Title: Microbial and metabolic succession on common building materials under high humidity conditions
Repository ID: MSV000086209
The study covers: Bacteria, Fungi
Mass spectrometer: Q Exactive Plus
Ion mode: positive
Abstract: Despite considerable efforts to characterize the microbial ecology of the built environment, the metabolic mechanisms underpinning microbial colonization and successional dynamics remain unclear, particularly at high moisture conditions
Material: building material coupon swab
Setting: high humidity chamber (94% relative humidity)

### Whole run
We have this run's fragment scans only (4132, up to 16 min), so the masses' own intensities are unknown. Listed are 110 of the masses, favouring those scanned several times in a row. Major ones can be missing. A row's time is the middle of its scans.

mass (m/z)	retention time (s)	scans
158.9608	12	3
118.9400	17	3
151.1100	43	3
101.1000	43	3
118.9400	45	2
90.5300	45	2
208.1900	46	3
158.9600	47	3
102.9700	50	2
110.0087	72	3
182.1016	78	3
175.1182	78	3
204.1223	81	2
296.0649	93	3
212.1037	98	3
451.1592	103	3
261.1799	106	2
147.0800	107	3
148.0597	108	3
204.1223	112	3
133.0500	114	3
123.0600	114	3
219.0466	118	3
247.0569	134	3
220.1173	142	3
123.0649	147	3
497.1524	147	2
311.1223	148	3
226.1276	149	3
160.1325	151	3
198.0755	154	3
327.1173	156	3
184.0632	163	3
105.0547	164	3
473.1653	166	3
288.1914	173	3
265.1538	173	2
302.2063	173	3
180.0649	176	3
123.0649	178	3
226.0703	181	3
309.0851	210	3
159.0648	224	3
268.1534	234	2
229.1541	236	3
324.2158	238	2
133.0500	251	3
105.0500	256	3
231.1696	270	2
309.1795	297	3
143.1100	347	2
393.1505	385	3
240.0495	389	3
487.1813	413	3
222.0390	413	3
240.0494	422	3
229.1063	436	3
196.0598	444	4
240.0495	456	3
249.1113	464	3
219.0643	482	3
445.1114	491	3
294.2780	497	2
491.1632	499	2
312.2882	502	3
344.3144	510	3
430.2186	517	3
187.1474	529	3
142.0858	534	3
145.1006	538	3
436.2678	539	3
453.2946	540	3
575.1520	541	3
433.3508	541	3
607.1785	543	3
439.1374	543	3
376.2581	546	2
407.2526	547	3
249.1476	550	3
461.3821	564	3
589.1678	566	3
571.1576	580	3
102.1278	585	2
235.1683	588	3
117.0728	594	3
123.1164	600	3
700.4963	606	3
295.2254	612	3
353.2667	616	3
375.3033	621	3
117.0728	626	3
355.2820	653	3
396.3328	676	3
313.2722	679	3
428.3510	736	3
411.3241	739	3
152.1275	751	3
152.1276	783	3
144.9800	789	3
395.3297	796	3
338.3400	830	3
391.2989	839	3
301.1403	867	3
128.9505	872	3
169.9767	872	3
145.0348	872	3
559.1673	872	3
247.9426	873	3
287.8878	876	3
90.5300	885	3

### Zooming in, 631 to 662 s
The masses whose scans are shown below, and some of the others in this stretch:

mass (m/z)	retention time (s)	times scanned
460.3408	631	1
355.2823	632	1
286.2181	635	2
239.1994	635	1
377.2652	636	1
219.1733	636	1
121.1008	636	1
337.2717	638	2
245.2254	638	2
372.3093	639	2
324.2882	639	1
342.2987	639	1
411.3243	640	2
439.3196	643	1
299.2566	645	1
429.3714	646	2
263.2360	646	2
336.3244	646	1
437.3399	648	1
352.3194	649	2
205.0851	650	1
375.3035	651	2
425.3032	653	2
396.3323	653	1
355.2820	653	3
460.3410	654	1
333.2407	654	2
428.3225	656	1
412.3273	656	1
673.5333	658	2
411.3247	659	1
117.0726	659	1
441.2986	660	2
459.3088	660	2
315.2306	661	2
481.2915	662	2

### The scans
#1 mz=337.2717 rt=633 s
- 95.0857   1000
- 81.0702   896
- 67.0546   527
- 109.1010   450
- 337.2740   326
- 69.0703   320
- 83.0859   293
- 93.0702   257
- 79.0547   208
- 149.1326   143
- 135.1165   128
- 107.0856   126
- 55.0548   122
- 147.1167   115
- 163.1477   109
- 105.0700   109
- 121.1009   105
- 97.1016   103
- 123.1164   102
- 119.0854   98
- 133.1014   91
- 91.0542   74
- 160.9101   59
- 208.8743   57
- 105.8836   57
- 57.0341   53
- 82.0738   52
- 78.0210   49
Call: The ion is C21H37O3+. (p = 1.00).
Annotated peaks:
- 55.0548 C4H7+
- 57.0341 C3H5O+
- 67.0546 C5H7+
- 69.0703 C5H9+
- 79.0547 C6H7+
- 81.0702 C6H9+
- 83.0859 C6H11+
- 91.0542 C7H7+
- 93.0702 C7H9+
- 95.0857 C7H11+
- 97.1016 C7H13+
- 105.0700 C8H9+
- 107.0856 C8H11+
- 109.1010 C8H13+
- 119.0854 C9H11+
- 121.1009 C9H13+
- 123.1164 C9H15+
- 133.1014 C10H13+
- 135.1165 C10H15+
- 147.1167 C11H15+
- 149.1326 C11H17+
- 163.1477 C12H19+
- 337.2740 C21H37O3+ (precursor)

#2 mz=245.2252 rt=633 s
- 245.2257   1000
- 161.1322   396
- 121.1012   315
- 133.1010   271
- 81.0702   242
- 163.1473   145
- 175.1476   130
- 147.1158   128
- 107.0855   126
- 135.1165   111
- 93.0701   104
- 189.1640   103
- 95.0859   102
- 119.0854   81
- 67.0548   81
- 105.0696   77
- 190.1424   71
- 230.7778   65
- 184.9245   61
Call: The ion is C18H29+. (p = 1.00).
Annotated peaks:
- 67.0548 C5H7+
- 81.0702 C6H9+
- 93.0701 C7H9+
- 95.0859 C7H11+
- 105.0696 C8H9+
- 107.0855 C8H11+
- 119.0854 C9H11+
- 121.1012 C9H13+
- 133.1010 C10H13+
- 135.1165 C10H15+
- 147.1158 C11H15+ (C7H14 lost)
- 161.1322 C12H17+ (C6H12 lost)
- 163.1473 C12H19+ (C6H10 lost)
- 175.1476 C13H19+ (C5H10 lost)
- 189.1640 C14H21+ (C4H8 lost)
- 245.2257 C18H29+ (precursor)

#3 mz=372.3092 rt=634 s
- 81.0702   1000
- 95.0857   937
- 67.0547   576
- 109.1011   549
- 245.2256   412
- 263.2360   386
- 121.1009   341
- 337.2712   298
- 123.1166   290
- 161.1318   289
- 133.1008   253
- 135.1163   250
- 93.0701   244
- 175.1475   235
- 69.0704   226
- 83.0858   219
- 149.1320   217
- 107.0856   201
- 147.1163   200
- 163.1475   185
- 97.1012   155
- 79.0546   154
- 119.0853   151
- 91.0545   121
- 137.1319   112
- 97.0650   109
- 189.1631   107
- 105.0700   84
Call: MG 18:2, C21H38O4, [M+NH4]+ (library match). The chain is known only by its carbons and double bonds.
Annotated peaks:
- 79.0546 C6H7+
- 81.0702 C6H9+
- 83.0858 C6H11+
- 91.0545 C7H7+
- 93.0701 C7H9+
- 95.0857 C7H11+
- 97.0650 C6H9O+
- 97.1012 C7H13+
- 105.0700 C8H9+
- 107.0856 C8H11+
- 109.1011 C8H13+
- 119.0853 C9H11+
- 121.1009 C9H13+
- 123.1166 C9H15+
- 133.1008 C10H13+
- 135.1163 C10H15+
- 137.1319 C10H17+
- 147.1163 C11H15+
- 149.1320 C11H17+
- 161.1318 C12H17+
- 163.1475 C12H19+
- 175.1475 C13H19+
- 189.1631 C14H21+
- 245.2256 C18H29+
- 263.2360 C18H31O+

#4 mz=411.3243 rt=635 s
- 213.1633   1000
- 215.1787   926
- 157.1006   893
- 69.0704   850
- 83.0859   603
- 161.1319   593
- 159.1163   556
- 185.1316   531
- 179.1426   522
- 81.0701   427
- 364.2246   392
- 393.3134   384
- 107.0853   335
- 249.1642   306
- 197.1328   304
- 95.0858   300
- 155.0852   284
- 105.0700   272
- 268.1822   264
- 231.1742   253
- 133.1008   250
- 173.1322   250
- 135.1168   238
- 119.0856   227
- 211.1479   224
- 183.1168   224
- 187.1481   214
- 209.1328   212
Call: The ion is C28H43O2+. (p = 1.00).
Annotated peaks:
- 69.0704 C5H9+
- 81.0701 C6H9+
- 83.0859 C6H11+
- 95.0858 C7H11+
- 105.0700 C8H9+
- 107.0853 C8H11+
- 119.0856 C9H11+
- 133.1008 C10H13+
- 135.1168 C10H15+
- 155.0852 C12H11+
- 157.1006 C12H13+
- 159.1163 C12H15+
- 161.1319 C12H17+
- 173.1322 C13H17+
- 179.1426 C12H19O+
- 183.1168 C14H15+
- 185.1316 C14H17+
- 187.1481 C14H19+
- 197.1328 C15H17+
- 209.1328 C16H17+
- 211.1479 C16H19+
- 213.1633 C16H21+
- 215.1787 C16H23+
- 231.1742 C16H23O+
- 268.1822 C19H24O+•
- 393.3134 C28H41O+ (H2O lost)

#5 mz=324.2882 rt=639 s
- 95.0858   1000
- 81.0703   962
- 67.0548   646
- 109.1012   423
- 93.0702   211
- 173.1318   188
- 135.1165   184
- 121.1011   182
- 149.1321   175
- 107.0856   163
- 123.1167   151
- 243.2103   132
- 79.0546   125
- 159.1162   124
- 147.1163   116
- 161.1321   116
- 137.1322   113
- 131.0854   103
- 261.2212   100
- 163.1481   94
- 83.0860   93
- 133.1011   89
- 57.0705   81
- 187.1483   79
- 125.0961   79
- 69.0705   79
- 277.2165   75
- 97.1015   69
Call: The ion is C20H38NO2+. (p = 1.00). Class: Fatty Acyls.
Annotated peaks:
- 57.0705 C4H9+
- 67.0548 C5H7+
- 69.0705 C5H9+
- 79.0546 C6H7+
- 81.0703 C6H9+
- 83.0860 C6H11+
- 93.0702 C7H9+
- 95.0858 C7H11+
- 97.1015 C7H13+
- 107.0856 C8H11+
- 109.1012 C8H13+
- 121.1011 C9H13+
- 123.1167 C9H15+
- 125.0961 C8H13O+
- 131.0854 C10H11+
- 133.1011 C10H13+
- 135.1165 C10H15+
- 137.1322 C10H17+
- 147.1163 C11H15+
- 149.1321 C11H17+
- 159.1162 C12H15+
- 161.1321 C12H17+
- 163.1481 C12H19+
- 173.1318 C13H17+
- 243.2103 C18H27+
- 261.2212 C18H29O+

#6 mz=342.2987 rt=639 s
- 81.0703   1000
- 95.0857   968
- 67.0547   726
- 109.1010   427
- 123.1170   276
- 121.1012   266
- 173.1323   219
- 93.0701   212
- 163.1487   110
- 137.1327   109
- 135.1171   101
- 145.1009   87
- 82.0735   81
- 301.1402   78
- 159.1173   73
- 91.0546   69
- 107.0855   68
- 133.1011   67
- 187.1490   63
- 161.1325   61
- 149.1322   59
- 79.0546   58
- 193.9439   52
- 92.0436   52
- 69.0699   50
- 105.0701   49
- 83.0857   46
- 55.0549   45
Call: Ion C20H40NO3+, likely [M+NH4]+ of C20H36O3; structure open. (p = 0.93).
Annotated peaks:
- 55.0549 C4H7+
- 67.0547 C5H7+
- 69.0699 C5H9+
- 79.0546 C6H7+
- 81.0703 C6H9+
- 83.0857 C6H11+
- 91.0546 C7H7+
- 93.0701 C7H9+
- 95.0857 C7H11+
- 105.0701 C8H9+
- 107.0855 C8H11+
- 109.1010 C8H13+
- 121.1012 C9H13+
- 123.1170 C9H15+
- 133.1011 C10H13+
- 135.1171 C10H15+
- 137.1327 C10H17+
- 145.1009 C11H13+
- 149.1322 C11H17+
- 159.1173 C12H15+
- 161.1325 C12H17+
- 163.1487 C12H19+
- 173.1323 C13H17+

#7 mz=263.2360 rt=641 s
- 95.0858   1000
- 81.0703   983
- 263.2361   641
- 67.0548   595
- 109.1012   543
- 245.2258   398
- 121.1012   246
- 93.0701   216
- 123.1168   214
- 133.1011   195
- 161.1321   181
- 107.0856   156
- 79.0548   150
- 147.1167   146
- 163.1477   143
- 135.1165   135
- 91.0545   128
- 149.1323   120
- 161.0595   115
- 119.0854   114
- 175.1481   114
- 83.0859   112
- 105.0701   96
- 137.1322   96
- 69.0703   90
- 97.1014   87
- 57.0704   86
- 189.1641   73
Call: The ion is C18H31O+. (p = 1.00). Class: Fatty Acyls.
Annotated peaks:
- 57.0704 C4H9+
- 67.0548 C5H7+
- 69.0703 C5H9+
- 79.0548 C6H7+
- 81.0703 C6H9+
- 83.0859 C6H11+
- 91.0545 C7H7+
- 93.0701 C7H9+
- 95.0858 C7H11+
- 97.1014 C7H13+
- 105.0701 C8H9+
- 107.0856 C8H11+
- 109.1012 C8H13+
- 119.0854 C9H11+
- 121.1012 C9H13+
- 123.1168 C9H15+
- 133.1011 C10H13+
- 135.1165 C10H15+
- 137.1322 C10H17+
- 147.1167 C11H15+
- 149.1323 C11H17+
- 161.1321 C12H17+
- 163.1477 C12H19+
- 175.1481 C13H19+ (C5H12O lost)
- 189.1641 C14H21+ (C4H10O lost)
- 245.2258 C18H29+ (H2O lost)
- 263.2361 C18H31O+ (precursor)

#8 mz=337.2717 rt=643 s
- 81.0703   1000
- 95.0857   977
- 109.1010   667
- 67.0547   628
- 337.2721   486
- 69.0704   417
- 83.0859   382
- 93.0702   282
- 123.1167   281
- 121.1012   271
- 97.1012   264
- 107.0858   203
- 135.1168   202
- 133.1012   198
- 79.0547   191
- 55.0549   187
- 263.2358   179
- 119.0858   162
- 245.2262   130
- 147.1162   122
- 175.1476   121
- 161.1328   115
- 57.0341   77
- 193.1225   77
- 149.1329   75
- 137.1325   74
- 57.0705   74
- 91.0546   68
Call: Appears at about the same time as scan 3, and together they fit one molecule, C21H38O4, as [M+NH4]+ there and [M+H-H2O]+ here. That would make the ion C21H37O3+.
Annotated peaks:
- 55.0549 C4H7+
- 57.0341 C3H5O+
- 57.0705 C4H9+
- 67.0547 C5H7+
- 69.0704 C5H9+
- 79.0547 C6H7+
- 81.0703 C6H9+
- 83.0859 C6H11+
- 91.0546 C7H7+
- 93.0702 C7H9+
- 95.0857 C7H11+
- 97.1012 C7H13+
- 107.0858 C8H11+
- 109.1010 C8H13+
- 119.0858 C9H11+
- 121.1012 C9H13+
- 123.1167 C9H15+
- 133.1012 C10H13+
- 135.1168 C10H15+
- 137.1325 C10H17+
- 147.1162 C11H15+
- 149.1329 C11H17+
- 161.1328 C12H17+
- 175.1476 C13H19+
- 193.1225 C12H17O2+
- 245.2262 C18H29+ (C3H8O3 lost)
- 263.2358 C18H31O+ (C3H6O2 lost)
- 337.2721 C21H37O3+ (precursor)

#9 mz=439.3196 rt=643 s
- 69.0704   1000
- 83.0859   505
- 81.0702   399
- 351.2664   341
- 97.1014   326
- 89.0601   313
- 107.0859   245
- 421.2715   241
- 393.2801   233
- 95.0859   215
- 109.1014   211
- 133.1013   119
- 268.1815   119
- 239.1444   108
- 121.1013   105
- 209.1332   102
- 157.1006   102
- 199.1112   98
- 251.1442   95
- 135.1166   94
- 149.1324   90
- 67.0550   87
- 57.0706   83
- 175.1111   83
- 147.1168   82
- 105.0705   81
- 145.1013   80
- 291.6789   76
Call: Ion formula probably C29H43O3+. (p = 0.82).
Annotated peaks:
- 57.0706 C4H9+
- 67.0550 C5H7+
- 69.0704 C5H9+
- 81.0702 C6H9+
- 83.0859 C6H11+
- 95.0859 C7H11+
- 97.1014 C7H13+
- 105.0705 C8H9+
- 107.0859 C8H11+
- 109.1014 C8H13+
- 121.1013 C9H13+
- 133.1013 C10H13+
- 135.1166 C10H15+
- 145.1013 C11H13+
- 147.1168 C11H15+
- 149.1324 C11H17+
- 157.1006 C12H13+
- 175.1111 C12H15O+
- 199.1112 C14H15O+
- 209.1332 C16H17+
- 268.1815 C19H24O+•
- 351.2664 C25H35O+ (C4H8O2 lost)
- 393.2801 C27H37O2+ (C2H6O lost)

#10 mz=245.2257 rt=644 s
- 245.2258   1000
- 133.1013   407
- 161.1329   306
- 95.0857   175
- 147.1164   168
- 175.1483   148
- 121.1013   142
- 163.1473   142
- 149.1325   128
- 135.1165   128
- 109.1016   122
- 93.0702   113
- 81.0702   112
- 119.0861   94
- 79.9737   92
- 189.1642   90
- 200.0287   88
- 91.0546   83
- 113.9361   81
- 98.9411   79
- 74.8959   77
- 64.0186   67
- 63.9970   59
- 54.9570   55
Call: The ion is C18H29+. (p = 1.00).
Possible structures for C18H30O [M+H-H2O]+ (probability):
- octadeca-7,9,12,15-tetraen-6-ol, CCC=CCC=CCC=CC=CC(O)CCCCC (0.44)
- octadeca-3,6,10,12-tetraen-9-ol, CCC=CCC=CCC(O)C=CC=CCCCCC (0.06)
- octadeca-4,6,9,12-tetraen-3-ol, CCCCCC=CCC=CCC=CC=CC(O)CC (0.04)
- other (0.46)
Annotated peaks:
- 81.0702 C6H9+
- 91.0546 C7H7+
- 93.0702 C7H9+
- 95.0857 C7H11+
- 109.1016 C8H13+
- 119.0861 C9H11+
- 121.1013 C9H13+
- 133.1013 C10H13+
- 135.1165 C10H15+
- 147.1164 C11H15+ (C7H14 lost)
- 149.1325 C11H17+ (C7H12 lost)
- 161.1329 C12H17+ (C6H12 lost)
- 163.1473 C12H19+ (C6H10 lost)
- 175.1483 C13H19+ (C5H10 lost)
- 189.1642 C14H21+ (C4H8 lost)
- 245.2258 C18H29+ (precursor)

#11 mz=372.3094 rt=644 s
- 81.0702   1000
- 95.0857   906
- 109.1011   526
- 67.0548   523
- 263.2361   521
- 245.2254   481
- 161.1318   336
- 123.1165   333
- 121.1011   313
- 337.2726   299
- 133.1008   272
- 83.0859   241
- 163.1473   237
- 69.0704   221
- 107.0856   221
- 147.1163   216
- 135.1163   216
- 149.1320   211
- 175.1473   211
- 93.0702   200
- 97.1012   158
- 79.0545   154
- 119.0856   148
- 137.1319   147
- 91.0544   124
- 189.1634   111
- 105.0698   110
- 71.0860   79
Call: C21H38O4, seen as [M+NH4]+: MG 18:2.
Annotated peaks:
- 71.0860 C5H11+
- 79.0545 C6H7+
- 81.0702 C6H9+
- 83.0859 C6H11+
- 91.0544 C7H7+
- 93.0702 C7H9+
- 95.0857 C7H11+
- 97.1012 C7H13+
- 105.0698 C8H9+
- 107.0856 C8H11+
- 109.1011 C8H13+
- 119.0856 C9H11+
- 121.1011 C9H13+
- 123.1165 C9H15+
- 133.1008 C10H13+
- 135.1163 C10H15+
- 137.1319 C10H17+
- 147.1163 C11H15+
- 149.1320 C11H17+
- 161.1318 C12H17+
- 163.1473 C12H19+
- 175.1473 C13H19+
- 189.1634 C14H21+
- 245.2254 C18H29+
- 263.2361 C18H31O+
- 337.2726 C21H37O3+ (H2O + NH3 lost)

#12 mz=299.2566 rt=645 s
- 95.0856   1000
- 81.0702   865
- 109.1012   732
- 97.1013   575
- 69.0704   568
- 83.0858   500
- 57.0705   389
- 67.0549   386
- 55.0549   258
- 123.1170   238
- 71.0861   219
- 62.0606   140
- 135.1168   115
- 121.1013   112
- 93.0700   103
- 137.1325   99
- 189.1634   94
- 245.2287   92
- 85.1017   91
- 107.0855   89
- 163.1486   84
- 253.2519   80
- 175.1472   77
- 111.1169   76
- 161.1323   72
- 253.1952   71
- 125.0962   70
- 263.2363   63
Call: The ion is C18H35O3+. (p = 1.00).
Annotated peaks:
- 55.0549 C4H7+
- 57.0705 C4H9+
- 67.0549 C5H7+
- 69.0704 C5H9+
- 71.0861 C5H11+
- 81.0702 C6H9+
- 83.0858 C6H11+
- 85.1017 C6H13+
- 93.0700 C7H9+
- 95.0856 C7H11+
- 97.1013 C7H13+
- 107.0855 C8H11+
- 109.1012 C8H13+
- 111.1169 C8H15+
- 121.1013 C9H13+
- 123.1170 C9H15+
- 125.0962 C8H13O+
- 135.1168 C10H15+
- 137.1325 C10H17+
- 161.1323 C12H17+
- 163.1486 C12H19+
- 253.2519 C17H33O+ (CH2O2 lost)
- 263.2363 C18H31O+ (2 H2O lost)

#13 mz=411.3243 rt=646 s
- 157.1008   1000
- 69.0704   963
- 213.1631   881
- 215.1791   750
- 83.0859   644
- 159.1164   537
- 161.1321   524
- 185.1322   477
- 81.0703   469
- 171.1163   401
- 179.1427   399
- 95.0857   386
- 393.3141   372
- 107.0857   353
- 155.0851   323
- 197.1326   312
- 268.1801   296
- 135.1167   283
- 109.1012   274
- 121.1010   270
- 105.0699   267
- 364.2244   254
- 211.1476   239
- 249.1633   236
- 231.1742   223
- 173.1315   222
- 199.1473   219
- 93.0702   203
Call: The ion is C28H43O2+. (p = 1.00).
Annotated peaks:
- 69.0704 C5H9+
- 81.0703 C6H9+
- 83.0859 C6H11+
- 93.0702 C7H9+
- 95.0857 C7H11+
- 105.0699 C8H9+
- 107.0857 C8H11+
- 109.1012 C8H13+
- 121.1010 C9H13+
- 135.1167 C10H15+
- 155.0851 C12H11+
- 157.1008 C12H13+
- 159.1164 C12H15+
- 161.1321 C12H17+
- 171.1163 C13H15+
- 173.1315 C13H17+
- 179.1427 C12H19O+
- 185.1322 C14H17+
- 197.1326 C15H17+
- 199.1473 C15H19+
- 211.1476 C16H19+
- 213.1631 C16H21+
- 215.1791 C16H23+
- 231.1742 C16H23O+
- 393.3141 C28H41O+ (H2O lost)

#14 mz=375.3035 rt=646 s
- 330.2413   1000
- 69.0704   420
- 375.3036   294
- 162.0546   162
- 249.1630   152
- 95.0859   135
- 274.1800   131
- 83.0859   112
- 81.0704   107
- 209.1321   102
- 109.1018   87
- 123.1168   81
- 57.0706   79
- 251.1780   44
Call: The ion is C28H39+. This scan alone may not settle the call.

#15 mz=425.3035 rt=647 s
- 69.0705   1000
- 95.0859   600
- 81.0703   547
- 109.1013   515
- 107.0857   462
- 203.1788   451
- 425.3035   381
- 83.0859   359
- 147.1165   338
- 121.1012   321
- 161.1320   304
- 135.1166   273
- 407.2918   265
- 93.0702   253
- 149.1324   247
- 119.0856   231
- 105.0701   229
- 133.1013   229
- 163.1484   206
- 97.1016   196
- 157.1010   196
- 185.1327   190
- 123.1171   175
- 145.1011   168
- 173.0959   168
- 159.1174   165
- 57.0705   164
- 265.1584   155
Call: The ion is C28H41O3+. (p = 0.92).
Annotated peaks:
- 57.0705 C4H9+
- 69.0705 C5H9+
- 81.0703 C6H9+
- 83.0859 C6H11+
- 93.0702 C7H9+
- 95.0859 C7H11+
- 97.1016 C7H13+
- 105.0701 C8H9+
- 107.0857 C8H11+
- 109.1013 C8H13+
- 119.0856 C9H11+
- 121.1012 C9H13+
- 123.1171 C9H15+
- 133.1013 C10H13+
- 135.1166 C10H15+
- 145.1011 C11H13+
- 147.1165 C11H15+
- 149.1324 C11H17+
- 157.1010 C12H13+
- 159.1174 C12H15+
- 161.1320 C12H17+
- 163.1484 C12H19+
- 173.0959 C12H13O+
- 185.1327 C14H17+
- 203.1788 C15H23+
- 265.1584 C19H21O+
- 425.3035 C28H41O3+ (precursor)

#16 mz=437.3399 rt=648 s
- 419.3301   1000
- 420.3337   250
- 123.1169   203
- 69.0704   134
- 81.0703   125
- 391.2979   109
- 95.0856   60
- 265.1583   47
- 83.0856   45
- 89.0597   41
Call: The ion is C30H45O2+. (p = 0.94).
Annotated peaks:
- 69.0704 C5H9+
- 81.0703 C6H9+
- 83.0856 C6H11+
- 95.0856 C7H11+
- 123.1169 C9H15+
- 265.1583 C19H21O+
- 391.2979 C28H39O+ (C2H6O lost)
- 419.3301 C30H43O+ (H2O lost)

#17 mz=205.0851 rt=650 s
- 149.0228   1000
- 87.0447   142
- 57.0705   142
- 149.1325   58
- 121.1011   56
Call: The ion is C12H13O3+. (p = 1.00).
Annotated peaks:
- 57.0705 C4H9+
- 87.0447 C4H7O2+
- 121.1011 C9H13+ (C3O3 lost)
- 149.0228 C8H5O3+ (C4H8 lost)

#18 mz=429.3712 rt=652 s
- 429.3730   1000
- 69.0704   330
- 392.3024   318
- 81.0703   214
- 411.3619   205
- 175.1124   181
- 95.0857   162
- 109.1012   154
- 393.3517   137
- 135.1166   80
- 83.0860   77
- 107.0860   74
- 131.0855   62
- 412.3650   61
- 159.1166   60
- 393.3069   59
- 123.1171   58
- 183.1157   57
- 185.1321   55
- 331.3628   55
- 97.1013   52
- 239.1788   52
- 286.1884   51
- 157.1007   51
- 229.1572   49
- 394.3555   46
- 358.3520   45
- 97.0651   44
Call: Ion C29H49O2+, likely [M+H]+ of C29H48O2; structure open. (p = 0.98).
Possible structures for C29H48O2 [M+H]+ (probability):
- CCC(CCC(C)C1CCC2C3C(=O)C=C4CC(O)CCC4(C)C3CCC12C)C(C)C (0.21)
- Stigmastane-3,6-dione, CCC(CCC(C)C1CCC2C3CC(=O)C4CC(=O)CCC4(C)C3CCC12C)C(C)C (0.15)
- CCC(CCC(C)C1CCC2C3C(C=O)=C4CC(O)CCC4(C)C3CCC12C)C(C)C (0.08)
- CCC(CCC(C)C1CCC2C3CCC4=CC(=O)C(O)CC4(C)C3CCC12C)C(C)C (0.04)
- other (0.52)
Annotated peaks:
- 69.0704 C5H9+
- 81.0703 C6H9+
- 83.0860 C6H11+
- 95.0857 C7H11+
- 97.0651 C6H9O+
- 97.1013 C7H13+
- 107.0860 C8H11+
- 109.1012 C8H13+
- 123.1171 C9H15+
- 131.0855 C10H11+
- 135.1166 C10H15+
- 157.1007 C12H13+
- 159.1166 C12H15+
- 175.1124 C12H15O+
- 183.1157 C14H15+
- 185.1321 C14H17+
- 393.3517 C29H45+ (2 H2O lost)
- 411.3619 C29H47O+ (H2O lost)
- 429.3730 C29H49O2+ (precursor)

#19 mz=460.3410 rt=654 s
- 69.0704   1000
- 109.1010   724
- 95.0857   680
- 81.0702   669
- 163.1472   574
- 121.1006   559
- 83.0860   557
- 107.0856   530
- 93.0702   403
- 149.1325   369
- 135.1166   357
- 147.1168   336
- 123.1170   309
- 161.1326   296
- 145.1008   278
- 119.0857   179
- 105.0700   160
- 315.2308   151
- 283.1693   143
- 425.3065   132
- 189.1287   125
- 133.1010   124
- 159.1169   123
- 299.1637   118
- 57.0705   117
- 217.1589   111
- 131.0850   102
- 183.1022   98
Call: Ion C28H46NO4+, likely [M+NH4]+ of C28H42O4; structure open. (p = 0.96).
Annotated peaks:
- 57.0705 C4H9+
- 69.0704 C5H9+
- 81.0702 C6H9+
- 83.0860 C6H11+
- 93.0702 C7H9+
- 95.0857 C7H11+
- 105.0700 C8H9+
- 107.0856 C8H11+
- 109.1010 C8H13+
- 119.0857 C9H11+
- 121.1006 C9H13+
- 123.1170 C9H15+
- 131.0850 C10H11+
- 133.1010 C10H13+
- 135.1166 C10H15+
- 145.1008 C11H13+
- 147.1168 C11H15+
- 149.1325 C11H17+
- 159.1169 C12H15+
- 161.1326 C12H17+
- 163.1472 C12H19+
- 183.1022 C10H15O3+
- 217.1589 C15H21O+
- 315.2308 C21H31O2+
- 425.3065 C28H41O3+ (H2O + NH3 lost)

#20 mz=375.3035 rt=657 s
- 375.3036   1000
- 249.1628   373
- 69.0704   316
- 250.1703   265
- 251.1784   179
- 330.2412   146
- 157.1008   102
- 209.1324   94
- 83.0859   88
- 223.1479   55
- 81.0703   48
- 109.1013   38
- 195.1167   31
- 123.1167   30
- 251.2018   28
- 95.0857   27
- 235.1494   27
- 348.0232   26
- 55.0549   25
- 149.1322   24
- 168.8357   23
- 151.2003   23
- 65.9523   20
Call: The ion is C28H39+. (p = 1.00).
Annotated peaks:
- 55.0549 C4H7+
- 69.0704 C5H9+
- 81.0703 C6H9+
- 83.0859 C6H11+
- 95.0857 C7H11+
- 109.1013 C8H13+
- 123.1167 C9H15+
- 149.1322 C11H17+
- 157.1008 C12H13+
- 195.1167 C15H15+
- 209.1324 C16H17+
- 223.1479 C17H19+
- 249.1628 C19H21+
- 250.1703 C19H22+•
- 251.1784 C19H23+
- 375.3036 C28H39+ (precursor)

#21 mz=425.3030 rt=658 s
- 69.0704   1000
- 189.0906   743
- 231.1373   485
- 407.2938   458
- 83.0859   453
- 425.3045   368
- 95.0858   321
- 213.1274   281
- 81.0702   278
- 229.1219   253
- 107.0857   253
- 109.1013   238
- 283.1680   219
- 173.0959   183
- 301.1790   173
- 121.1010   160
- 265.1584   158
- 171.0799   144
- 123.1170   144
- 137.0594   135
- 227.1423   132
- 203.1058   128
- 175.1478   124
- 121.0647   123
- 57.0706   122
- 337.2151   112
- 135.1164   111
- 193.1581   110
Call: The ion is C28H41O3+. (p = 1.00).
Annotated peaks:
- 57.0706 C4H9+
- 69.0704 C5H9+
- 81.0702 C6H9+
- 83.0859 C6H11+
- 95.0858 C7H11+
- 107.0857 C8H11+
- 109.1013 C8H13+
- 121.0647 C8H9O+
- 121.1010 C9H13+
- 123.1170 C9H15+
- 135.1164 C10H15+
- 137.0594 C8H9O2+
- 171.0799 C12H11O+
- 173.0959 C12H13O+
- 175.1478 C13H19+
- 189.0906 C12H13O2+
- 193.1581 C13H21O+
- 203.1058 C13H15O2+
- 213.1274 C15H17O+
- 227.1423 C16H19O+
- 229.1219 C15H17O2+
- 231.1373 C15H19O2+
- 265.1584 C19H21O+
- 283.1680 C19H23O2+
- 301.1790 C19H25O3+
- 337.2151 C23H29O2+ (C5H12O lost)
- 407.2938 C28H39O2+ (H2O lost)
- 425.3045 C28H41O3+ (precursor)

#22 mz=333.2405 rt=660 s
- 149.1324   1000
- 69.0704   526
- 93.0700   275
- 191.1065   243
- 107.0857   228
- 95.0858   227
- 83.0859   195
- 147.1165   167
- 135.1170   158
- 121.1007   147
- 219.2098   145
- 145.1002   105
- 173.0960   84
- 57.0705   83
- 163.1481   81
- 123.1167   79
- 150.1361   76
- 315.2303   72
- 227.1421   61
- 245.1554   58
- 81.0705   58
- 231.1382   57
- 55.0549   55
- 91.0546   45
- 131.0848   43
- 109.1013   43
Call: Ion C21H33O3+, likely [M+H]+ of C21H32O3; structure open. (p = 0.80). Class: Prenol lipids.
Possible structures for C21H32O3 [M+H]+ (probability):
- Demethylincisterol A3, CC(C)C(C)C=CC(C)C1CCC2C3=CC(=O)OC3(O)CCC21C (0.33)
- Camphosterol A, CC(C=CC(C)C1CCC2C3=CC(=O)OC3CCC21C)C(C)CO (0.12)
- Fusariumin C, CCC(C)C(C)C=CC(C)C1CCC2=C(C(=O)O)C(=O)CCC21C (0.05)
- Fusosteride A, CC(C)C(C)C=CC(C)C1CCC2=C(CC(=O)O)C(=O)CCC21C (0.05)
- other (0.45)
Annotated peaks:
- 55.0549 C4H7+
- 57.0705 C4H9+
- 69.0704 C5H9+
- 81.0705 C6H9+
- 83.0859 C6H11+
- 91.0546 C7H7+
- 93.0700 C7H9+
- 95.0858 C7H11+
- 107.0857 C8H11+
- 109.1013 C8H13+
- 121.1007 C9H13+
- 123.1167 C9H15+
- 131.0848 C10H11+
- 135.1170 C10H15+
- 145.1002 C11H13+
- 147.1165 C11H15+
- 149.1324 C11H17+
- 163.1481 C12H19+
- 173.0960 C12H13O+
- 191.1065 C12H15O2+
- 219.2098 C16H27+
- 231.1382 C15H19O2+
- 315.2303 C21H31O2+ (H2O lost)

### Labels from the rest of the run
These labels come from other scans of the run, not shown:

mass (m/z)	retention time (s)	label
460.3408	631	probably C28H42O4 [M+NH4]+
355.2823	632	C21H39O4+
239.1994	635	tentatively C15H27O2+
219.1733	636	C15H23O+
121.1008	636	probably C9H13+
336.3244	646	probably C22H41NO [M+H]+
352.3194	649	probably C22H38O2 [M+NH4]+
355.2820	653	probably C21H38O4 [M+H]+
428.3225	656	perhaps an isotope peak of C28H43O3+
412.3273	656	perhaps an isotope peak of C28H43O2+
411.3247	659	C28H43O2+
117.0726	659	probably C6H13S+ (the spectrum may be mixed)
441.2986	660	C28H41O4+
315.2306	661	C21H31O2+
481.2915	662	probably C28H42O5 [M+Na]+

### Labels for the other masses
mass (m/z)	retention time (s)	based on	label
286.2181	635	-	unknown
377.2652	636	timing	probably [M+Na]+ of the molecule that gives 372.3093 (putatively MG 18:2)
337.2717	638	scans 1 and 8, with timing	probably [M+H-H2O]+ of the molecule that gives 372.3093 (putatively MG 18:2)
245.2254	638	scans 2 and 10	C18H29+
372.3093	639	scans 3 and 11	putatively MG 18:2, C21H38O4 [M+NH4]+
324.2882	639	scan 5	C20H38NO2+
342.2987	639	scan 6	probably C20H36O3 [M+NH4]+
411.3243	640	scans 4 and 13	C28H43O2+
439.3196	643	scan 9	tentatively C29H43O3+
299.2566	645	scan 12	C18H35O3+
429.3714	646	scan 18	probably C29H48O2 [M+H]+
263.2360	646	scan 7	C18H31O+
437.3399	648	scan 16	C30H45O2+
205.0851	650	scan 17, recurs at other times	C12H13O3+ (perhaps background, or a peak's tail)
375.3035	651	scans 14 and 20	probably C28H39+
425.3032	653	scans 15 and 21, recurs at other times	C28H41O3+ (perhaps background, or a peak's tail)
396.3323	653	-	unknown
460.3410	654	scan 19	probably C28H42O4 [M+NH4]+
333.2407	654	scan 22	probably C21H32O3 [M+H]+
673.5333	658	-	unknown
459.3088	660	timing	probably [M+H]+ of the molecule that gives 481.2915 (C28H42O5)

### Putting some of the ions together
- At 639 s, 3 masses probably come from one molecule, putatively MG 18:2 (C21H38O4): 372.3093 [M+NH4]+, 377.2652 [M+Na]+ and 337.2717 [M+H-H2O]+.
- At 662 s, 2 masses probably come from one molecule, C28H42O5: 481.2915 [M+Na]+ and 459.3088 [M+H]+.